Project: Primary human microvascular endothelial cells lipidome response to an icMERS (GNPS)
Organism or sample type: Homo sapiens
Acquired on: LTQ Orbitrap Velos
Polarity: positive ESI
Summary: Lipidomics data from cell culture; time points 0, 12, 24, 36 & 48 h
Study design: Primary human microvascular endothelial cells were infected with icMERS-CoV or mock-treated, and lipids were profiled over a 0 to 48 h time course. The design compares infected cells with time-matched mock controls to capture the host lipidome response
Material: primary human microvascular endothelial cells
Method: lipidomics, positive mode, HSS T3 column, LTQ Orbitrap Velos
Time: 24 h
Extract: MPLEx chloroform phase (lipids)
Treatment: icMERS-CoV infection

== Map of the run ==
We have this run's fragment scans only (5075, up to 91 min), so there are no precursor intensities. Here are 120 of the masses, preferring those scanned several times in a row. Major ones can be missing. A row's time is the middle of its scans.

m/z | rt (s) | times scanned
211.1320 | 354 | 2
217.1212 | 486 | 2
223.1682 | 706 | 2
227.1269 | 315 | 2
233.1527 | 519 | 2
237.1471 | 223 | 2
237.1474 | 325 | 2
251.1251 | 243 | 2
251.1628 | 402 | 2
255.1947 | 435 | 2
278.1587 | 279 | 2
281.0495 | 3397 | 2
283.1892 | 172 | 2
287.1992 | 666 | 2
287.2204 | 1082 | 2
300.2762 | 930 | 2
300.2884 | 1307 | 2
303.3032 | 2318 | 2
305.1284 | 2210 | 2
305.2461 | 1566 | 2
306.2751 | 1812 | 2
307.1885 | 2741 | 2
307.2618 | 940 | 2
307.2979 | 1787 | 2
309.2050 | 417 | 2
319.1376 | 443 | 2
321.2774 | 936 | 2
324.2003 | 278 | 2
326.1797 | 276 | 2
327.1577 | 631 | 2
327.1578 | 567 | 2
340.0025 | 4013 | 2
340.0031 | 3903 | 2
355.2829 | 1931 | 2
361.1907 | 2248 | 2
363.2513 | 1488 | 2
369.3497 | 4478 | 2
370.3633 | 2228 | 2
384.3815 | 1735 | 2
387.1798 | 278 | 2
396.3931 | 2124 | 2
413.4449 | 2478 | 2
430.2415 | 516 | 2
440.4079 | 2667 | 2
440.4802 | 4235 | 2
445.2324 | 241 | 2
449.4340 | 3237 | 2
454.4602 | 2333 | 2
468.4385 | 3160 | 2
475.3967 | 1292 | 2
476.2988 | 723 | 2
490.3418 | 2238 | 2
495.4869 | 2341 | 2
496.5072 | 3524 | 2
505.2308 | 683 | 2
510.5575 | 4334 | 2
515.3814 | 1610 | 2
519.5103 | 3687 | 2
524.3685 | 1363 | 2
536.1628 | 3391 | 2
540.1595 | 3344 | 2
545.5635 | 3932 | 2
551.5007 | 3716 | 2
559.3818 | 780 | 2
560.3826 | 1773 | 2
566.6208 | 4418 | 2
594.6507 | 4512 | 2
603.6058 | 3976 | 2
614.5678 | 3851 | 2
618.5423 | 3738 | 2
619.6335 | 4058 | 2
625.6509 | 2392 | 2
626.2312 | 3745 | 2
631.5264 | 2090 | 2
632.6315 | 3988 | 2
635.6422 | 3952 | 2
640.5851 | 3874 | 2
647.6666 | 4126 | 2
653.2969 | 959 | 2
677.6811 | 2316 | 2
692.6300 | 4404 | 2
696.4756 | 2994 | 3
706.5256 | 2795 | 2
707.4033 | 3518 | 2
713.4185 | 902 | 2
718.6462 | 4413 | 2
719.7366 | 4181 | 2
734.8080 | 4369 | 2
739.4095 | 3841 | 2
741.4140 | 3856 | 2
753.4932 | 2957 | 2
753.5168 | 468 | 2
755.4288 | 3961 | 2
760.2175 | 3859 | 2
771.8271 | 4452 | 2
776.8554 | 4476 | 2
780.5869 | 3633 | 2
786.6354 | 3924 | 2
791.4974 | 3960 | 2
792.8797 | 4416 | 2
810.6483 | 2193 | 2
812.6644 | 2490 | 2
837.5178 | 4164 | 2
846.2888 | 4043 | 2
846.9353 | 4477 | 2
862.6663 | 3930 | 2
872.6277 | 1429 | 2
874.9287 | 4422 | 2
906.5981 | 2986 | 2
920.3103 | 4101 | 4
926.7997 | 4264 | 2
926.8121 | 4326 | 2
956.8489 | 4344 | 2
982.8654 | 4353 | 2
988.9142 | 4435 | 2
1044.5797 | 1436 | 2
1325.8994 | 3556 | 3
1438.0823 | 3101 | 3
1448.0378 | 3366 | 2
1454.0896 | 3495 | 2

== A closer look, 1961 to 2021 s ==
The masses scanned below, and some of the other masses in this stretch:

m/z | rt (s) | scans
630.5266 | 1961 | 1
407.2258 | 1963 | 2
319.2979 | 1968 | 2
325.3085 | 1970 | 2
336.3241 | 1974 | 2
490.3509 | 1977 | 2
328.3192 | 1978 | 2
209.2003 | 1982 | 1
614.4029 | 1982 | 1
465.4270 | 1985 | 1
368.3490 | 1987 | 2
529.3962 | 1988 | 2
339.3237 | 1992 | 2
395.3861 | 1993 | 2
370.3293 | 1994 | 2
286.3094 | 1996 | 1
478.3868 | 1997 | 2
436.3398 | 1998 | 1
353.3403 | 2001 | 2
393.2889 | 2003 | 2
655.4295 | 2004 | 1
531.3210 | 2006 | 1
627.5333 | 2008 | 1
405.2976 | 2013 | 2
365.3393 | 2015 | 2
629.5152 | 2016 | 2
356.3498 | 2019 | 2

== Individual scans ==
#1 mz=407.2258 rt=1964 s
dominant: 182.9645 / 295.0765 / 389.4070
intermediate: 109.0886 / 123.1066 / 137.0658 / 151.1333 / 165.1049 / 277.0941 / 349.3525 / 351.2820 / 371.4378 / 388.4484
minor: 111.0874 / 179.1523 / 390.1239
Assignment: Tentative composition C20H39O4S2+. This scan alone may not settle the call. Much of the strong signal is not assigned to this ion.

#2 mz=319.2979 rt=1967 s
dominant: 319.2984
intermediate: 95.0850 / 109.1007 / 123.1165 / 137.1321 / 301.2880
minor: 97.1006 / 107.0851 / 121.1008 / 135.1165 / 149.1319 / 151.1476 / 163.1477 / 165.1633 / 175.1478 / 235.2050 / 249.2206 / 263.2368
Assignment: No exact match. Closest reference: FA 18:2 ([M+H-H2O]+ 263.2369), shifted by +56.0626 (+C4H8). Ion formula C22H39O+. Suggests C4H8 more (longer chain). Treat the relationship as a lead only.
Peaks:
95.0850 C7H11+
97.1006 C7H13+
107.0851 C8H11+
109.1007 C8H13+
121.1008 C9H13+
123.1165 C9H15+
135.1165 C10H15+
137.1321 C10H17+
149.1319 C11H17+
151.1476 C11H19+
163.1477 C12H19+
165.1633 C12H21+
175.1478 C13H19+
263.2368 C18H31O+ (loss of C4H8)
301.2880 C22H37+ (loss of H2O)
319.2984 C22H39O+ (precursor)

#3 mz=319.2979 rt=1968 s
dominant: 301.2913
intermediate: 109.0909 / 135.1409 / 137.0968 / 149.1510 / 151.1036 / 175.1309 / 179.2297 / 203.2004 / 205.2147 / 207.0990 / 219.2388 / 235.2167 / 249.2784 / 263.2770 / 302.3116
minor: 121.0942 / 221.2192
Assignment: The ion is C22H39O+. This scan alone may not settle the call.

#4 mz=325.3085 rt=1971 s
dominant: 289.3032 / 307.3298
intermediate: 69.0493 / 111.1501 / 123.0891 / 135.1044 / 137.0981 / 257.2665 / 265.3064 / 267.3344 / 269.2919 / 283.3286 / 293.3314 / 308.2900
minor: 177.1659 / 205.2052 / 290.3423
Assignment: The ion is C21H41O2+. This scan alone may not settle the call.

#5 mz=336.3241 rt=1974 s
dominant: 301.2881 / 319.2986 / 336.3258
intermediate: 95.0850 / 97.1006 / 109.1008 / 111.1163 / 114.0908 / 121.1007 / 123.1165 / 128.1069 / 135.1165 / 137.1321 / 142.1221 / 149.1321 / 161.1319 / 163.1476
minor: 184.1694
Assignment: The ion is C22H42NO+. Estimated probability 0.98.
Peaks:
95.0850 C7H11+
97.1006 C7H13+
109.1008 C8H13+
111.1163 C8H15+
114.0908 C6H12NO+
121.1007 C9H13+
123.1165 C9H15+
128.1069 C7H14NO+
135.1165 C10H15+
137.1321 C10H17+
142.1221 C8H16NO+
149.1321 C11H17+
161.1319 C12H17+
163.1476 C12H19+
184.1694 C11H22NO+
301.2881 C22H37+ (loss of H2O + NH3)
319.2986 C22H39O+ (loss of NH3)
336.3258 C22H42NO+ (precursor)

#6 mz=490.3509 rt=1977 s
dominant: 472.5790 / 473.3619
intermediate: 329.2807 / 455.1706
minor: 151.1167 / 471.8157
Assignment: Tentative composition C29H48NO5+. This scan alone may not settle the call. Much of the strong signal is not assigned to this ion.

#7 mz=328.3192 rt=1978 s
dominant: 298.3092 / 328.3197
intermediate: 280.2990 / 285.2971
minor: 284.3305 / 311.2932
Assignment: C20H42NO2+; most likely C20H41NO2 as [M+H]+. No structure assigned. Estimated probability 0.90.
Possible structures for C20H41NO2 [M+H]+ (probability):
42% NAE 18:0, CCCCCCCCCCCCCCCCCC(=O)NCCO
3% N,N-Dimethylsphingosine, CCCCCCCCCCCCCC=CC(O)C(CO)N(C)C
55% other
Peaks:
280.2990 C19H38N+ (loss of CH4O2)
284.3305 C19H42N+ (loss of CO2)
298.3092 C19H40NO+ (loss of CH2O)
311.2932 C20H39O2+ (loss of NH3)
328.3197 C20H42NO2+ (precursor)

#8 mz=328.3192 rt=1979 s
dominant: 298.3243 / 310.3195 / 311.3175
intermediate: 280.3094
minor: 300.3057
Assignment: Tentative composition C20H42NO2+.

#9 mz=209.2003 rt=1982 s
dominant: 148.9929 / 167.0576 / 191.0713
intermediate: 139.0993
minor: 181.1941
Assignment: The ion is C13H25N2+. This scan alone may not settle the call. Much of the strong signal is not assigned to this ion.

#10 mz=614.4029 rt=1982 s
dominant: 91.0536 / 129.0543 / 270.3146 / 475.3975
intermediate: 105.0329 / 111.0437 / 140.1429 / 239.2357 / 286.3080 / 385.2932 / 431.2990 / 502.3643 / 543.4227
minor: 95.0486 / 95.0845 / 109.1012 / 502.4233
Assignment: Tentative composition C36H56NO7+. This scan alone may not settle the call. Estimated probability 0.80.
Peaks:
91.0536 C7H7+
95.0486 C6H7O+
95.0845 C7H11+
105.0329 C7H5O+
109.1012 C8H13+
111.0437 C6H7O2+
129.0543 C6H9O3+
239.2357 C16H31O+
270.3146 C18H40N+
385.2932 C22H41O5+
431.2990 C23H43O7+

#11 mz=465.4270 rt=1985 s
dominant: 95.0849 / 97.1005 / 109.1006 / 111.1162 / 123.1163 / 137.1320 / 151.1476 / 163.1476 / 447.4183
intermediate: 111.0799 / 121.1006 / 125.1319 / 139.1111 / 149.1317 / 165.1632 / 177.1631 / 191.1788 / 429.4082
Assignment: The ion is C30H57O3+. Estimated probability 0.97.
Peaks:
95.0849 C7H11+
97.1005 C7H13+
109.1006 C8H13+
111.0799 C7H11O+
111.1162 C8H15+
121.1006 C9H13+
123.1163 C9H15+
125.1319 C9H17+
137.1320 C10H17+
139.1111 C9H15O+
149.1317 C11H17+
151.1476 C11H19+
163.1476 C12H19+
165.1632 C12H21+
177.1631 C13H21+
191.1788 C14H23+
429.4082 C30H53O+ (loss of 2 H2O)
447.4183 C30H55O2+ (loss of H2O)

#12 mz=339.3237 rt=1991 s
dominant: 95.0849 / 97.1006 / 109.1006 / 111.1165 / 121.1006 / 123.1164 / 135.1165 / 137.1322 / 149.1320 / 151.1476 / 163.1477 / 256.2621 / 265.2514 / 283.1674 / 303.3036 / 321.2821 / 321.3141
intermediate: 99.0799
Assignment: C22H42O2, [M+H]+: FA 22:1 or an isomer (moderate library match). (fatty acid).
Peaks:
95.0849 C7H11+
97.1006 C7H13+
99.0799 C6H11O+
109.1006 C8H13+
111.1165 C8H15+
121.1006 C9H13+
123.1164 C9H15+
135.1165 C10H15+
137.1322 C10H17+
149.1320 C11H17+
151.1476 C11H19+
163.1477 C12H19+
303.3036 C22H39+ (loss of 2 H2O)
321.3141 C22H41O+ (loss of H2O)

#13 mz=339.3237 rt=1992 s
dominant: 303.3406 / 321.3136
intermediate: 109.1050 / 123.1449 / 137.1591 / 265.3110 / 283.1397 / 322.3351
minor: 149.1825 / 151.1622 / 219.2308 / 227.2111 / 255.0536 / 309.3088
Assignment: Probably FA 22:1, C22H42O2, as [M+H]+. Estimated probability 0.81.
Peaks:
321.3136 C22H41O+ (loss of H2O)

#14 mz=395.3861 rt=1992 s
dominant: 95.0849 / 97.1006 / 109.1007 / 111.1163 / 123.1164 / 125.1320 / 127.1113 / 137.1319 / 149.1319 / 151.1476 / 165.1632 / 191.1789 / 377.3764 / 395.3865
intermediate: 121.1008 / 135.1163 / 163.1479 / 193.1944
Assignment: C26H51O2+; most likely C26H50O2 as [M+H]+. No structure assigned. Estimated probability 0.81.
Peaks:
95.0849 C7H11+
97.1006 C7H13+
109.1007 C8H13+
111.1163 C8H15+
121.1008 C9H13+
123.1164 C9H15+
125.1320 C9H17+
127.1113 C8H15O+
135.1163 C10H15+
137.1319 C10H17+
149.1319 C11H17+
151.1476 C11H19+
163.1479 C12H19+
165.1632 C12H21+
191.1789 C14H23+
193.1944 C14H25+
377.3764 C26H49O+ (loss of H2O)
395.3865 C26H51O2+ (precursor)

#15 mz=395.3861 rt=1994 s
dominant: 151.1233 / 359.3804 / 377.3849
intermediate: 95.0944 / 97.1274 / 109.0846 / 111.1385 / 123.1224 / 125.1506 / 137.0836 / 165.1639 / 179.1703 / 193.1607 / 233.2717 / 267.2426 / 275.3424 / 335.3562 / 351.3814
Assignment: The ion is C26H51O2+. This scan alone may not settle the call. Much of the strong signal is not assigned to this ion.

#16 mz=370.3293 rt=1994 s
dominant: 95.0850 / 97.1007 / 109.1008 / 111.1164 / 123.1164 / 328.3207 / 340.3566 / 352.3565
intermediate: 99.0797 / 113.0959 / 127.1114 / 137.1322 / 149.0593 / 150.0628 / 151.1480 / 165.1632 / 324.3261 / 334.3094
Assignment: C22H44NO3+; most likely C22H43NO3 as [M+H]+. No structure assigned. Estimated probability 0.81.
Peaks:
95.0850 C7H11+
97.1007 C7H13+
99.0797 C6H11O+
109.1008 C8H13+
111.1164 C8H15+
113.0959 C7H13O+
123.1164 C9H15+
127.1114 C8H15O+
137.1322 C10H17+
151.1480 C11H19+
165.1632 C12H21+
324.3261 C21H42NO+ (loss of CH2O2)
328.3207 C20H42NO2+ (loss of C2H2O)
334.3094 C22H40NO+ (loss of 2 H2O)

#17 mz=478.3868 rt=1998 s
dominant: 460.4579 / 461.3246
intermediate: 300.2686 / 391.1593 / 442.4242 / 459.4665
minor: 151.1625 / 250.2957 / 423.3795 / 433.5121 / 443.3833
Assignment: Tentative composition C29H52NO4+. Much of the strong signal is not assigned to this ion.

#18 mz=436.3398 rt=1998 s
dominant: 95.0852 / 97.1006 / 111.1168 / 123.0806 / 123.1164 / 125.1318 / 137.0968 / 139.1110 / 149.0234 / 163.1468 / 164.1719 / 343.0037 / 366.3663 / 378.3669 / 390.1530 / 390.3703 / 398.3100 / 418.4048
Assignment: Tentative composition C26H46NO4+. Estimated probability 0.86.
Peaks:
95.0852 C7H11+
97.1006 C7H13+
111.1168 C8H15+
123.0806 C8H11O+
123.1164 C9H15+
125.1318 C9H17+
139.1110 C9H15O+
149.0234 C8H5O3+
163.1468 C12H19+

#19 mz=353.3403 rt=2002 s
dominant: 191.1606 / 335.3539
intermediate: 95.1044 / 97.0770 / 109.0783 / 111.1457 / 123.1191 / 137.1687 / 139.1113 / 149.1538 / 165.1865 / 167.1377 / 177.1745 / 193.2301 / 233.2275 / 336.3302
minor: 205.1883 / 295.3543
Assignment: The ion is C23H45O2+. This scan alone may not settle the call. Much of the strong signal is not assigned to this ion.

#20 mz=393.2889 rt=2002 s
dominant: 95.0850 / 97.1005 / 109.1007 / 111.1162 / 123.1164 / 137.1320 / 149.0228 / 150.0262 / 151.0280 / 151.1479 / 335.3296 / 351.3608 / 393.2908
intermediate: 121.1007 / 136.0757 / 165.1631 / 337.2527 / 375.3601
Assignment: By mass alone: 165.1631 C12H21+, 151.1479 C11H19+, 137.1320 C10H17+, 136.0757 C8H10NO+, 123.1164 C9H15+, 121.1007 C9H13+, 111.1162 C8H15+, 109.1007 C8H13+, 97.1005 C7H13+, 95.0850 C7H11+.

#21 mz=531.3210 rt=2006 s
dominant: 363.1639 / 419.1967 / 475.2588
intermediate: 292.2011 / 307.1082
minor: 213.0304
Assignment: Tentative composition C31H48O5P+. Estimated probability 0.62.
Peaks:
213.0304 C9H10O4P+
307.1082 C16H20O4P+
419.1967 C23H32O5P+
475.2588 C27H40O5P+ (loss of C4H8)

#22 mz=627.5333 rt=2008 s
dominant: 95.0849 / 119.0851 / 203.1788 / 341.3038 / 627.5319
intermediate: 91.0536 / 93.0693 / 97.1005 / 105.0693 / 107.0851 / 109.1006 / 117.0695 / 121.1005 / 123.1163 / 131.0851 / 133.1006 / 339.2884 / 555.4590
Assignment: C41H71O4+; most likely C41H72O5 as [M+H-H2O]+. No structure assigned. Estimated probability 0.95. Likely class: Glycerolipids.
Peaks:
91.0536 C7H7+
93.0693 C7H9+
95.0849 C7H11+
97.1005 C7H13+
105.0693 C8H9+
107.0851 C8H11+
109.1006 C8H13+
117.0695 C9H9+
119.0851 C9H11+
121.1005 C9H13+
123.1163 C9H15+
131.0851 C10H11+
133.1006 C10H13+
203.1788 C15H23+
339.2884 C21H39O3+
341.3038 C21H41O3+
627.5319 C41H71O4+ (precursor)

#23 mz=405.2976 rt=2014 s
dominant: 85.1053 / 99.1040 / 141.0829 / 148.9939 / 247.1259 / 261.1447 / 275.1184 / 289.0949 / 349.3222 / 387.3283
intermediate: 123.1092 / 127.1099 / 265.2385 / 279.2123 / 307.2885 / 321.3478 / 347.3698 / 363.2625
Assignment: The ion is C25H41O4+. This scan alone may not settle the call. Much of the strong signal is not assigned to this ion.

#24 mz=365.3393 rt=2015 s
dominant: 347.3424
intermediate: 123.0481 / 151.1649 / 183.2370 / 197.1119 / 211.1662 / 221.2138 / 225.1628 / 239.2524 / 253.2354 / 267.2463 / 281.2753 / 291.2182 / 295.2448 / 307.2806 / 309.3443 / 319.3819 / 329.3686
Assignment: The ion is C24H45O2+. This scan alone may not settle the call. Much of the strong signal is not assigned to this ion.

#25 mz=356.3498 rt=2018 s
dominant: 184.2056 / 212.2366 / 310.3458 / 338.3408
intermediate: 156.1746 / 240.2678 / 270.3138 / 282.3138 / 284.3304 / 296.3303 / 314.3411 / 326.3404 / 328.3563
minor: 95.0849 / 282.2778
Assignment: Tentative composition C22H46NO2+. Estimated probability 0.80.
Peaks:
95.0849 C7H11+
156.1746 C10H22N+
184.2056 C12H26N+
212.2366 C14H30N+
240.2678 C16H34N+
270.3138 C18H40N+ (loss of C4H6O2)
282.2778 C18H36NO+ (loss of C4H10O)
282.3138 C19H40N+ (loss of C3H6O2)
284.3304 C19H42N+ (loss of C3H4O2)
296.3303 C20H42N+ (loss of C2H4O2)
310.3458 C21H44N+ (loss of CH2O2)
314.3411 C20H44NO+ (loss of C2H2O)
326.3404 C21H44NO+ (loss of CH2O)
328.3563 C21H46NO+ (loss of CO)
338.3408 C22H44NO+ (loss of H2O)

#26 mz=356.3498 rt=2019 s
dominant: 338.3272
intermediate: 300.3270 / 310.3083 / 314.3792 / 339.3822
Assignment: Tentative composition C22H46NO2+.

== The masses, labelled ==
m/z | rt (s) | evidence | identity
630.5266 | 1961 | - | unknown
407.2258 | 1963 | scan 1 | tentatively C20H39O4S2+ (the spectrum may be mixed)
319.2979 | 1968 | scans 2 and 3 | C22H39O+
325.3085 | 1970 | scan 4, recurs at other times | probably C21H41O2+ (perhaps background, or a peak's tail)
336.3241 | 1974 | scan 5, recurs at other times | C22H42NO+ (perhaps background, or a peak's tail)
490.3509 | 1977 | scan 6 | tentatively C29H48NO5+ (the spectrum may be mixed)
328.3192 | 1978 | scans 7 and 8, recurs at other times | probably C20H41NO2 [M+H]+ (perhaps background, or a peak's tail)
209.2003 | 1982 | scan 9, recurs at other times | probably C13H25N2+ (the spectrum may be mixed) (perhaps background, or a peak's tail)
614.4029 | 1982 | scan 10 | tentatively C36H56NO7+
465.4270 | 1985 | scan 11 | C30H57O3+
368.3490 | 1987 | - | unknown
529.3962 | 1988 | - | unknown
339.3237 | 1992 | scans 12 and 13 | likely FA 22:1, C22H42O2 [M+H]+
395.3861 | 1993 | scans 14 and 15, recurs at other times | probably C26H50O2 [M+H]+ (perhaps background, or a peak's tail)
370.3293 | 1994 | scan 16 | probably C22H43NO3 [M+H]+
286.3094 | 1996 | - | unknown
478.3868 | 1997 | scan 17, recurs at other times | tentatively C29H52NO4+ (the spectrum may be mixed) (perhaps background, or a peak's tail)
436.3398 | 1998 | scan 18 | tentatively C26H46NO4+
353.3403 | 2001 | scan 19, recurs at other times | probably C23H45O2+ (the spectrum may be mixed) (perhaps background, or a peak's tail)
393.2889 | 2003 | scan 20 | unknown
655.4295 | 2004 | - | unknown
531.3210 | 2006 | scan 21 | tentatively C31H48O5P+
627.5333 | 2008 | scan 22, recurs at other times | probably C41H72O5 [M+H-H2O]+ (perhaps background, or a peak's tail)
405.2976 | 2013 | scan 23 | probably C25H41O4+ (the spectrum may be mixed)
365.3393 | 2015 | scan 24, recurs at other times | probably C24H45O2+ (the spectrum may be mixed) (perhaps background, or a peak's tail)
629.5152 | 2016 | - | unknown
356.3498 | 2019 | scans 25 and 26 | tentatively C22H46NO2+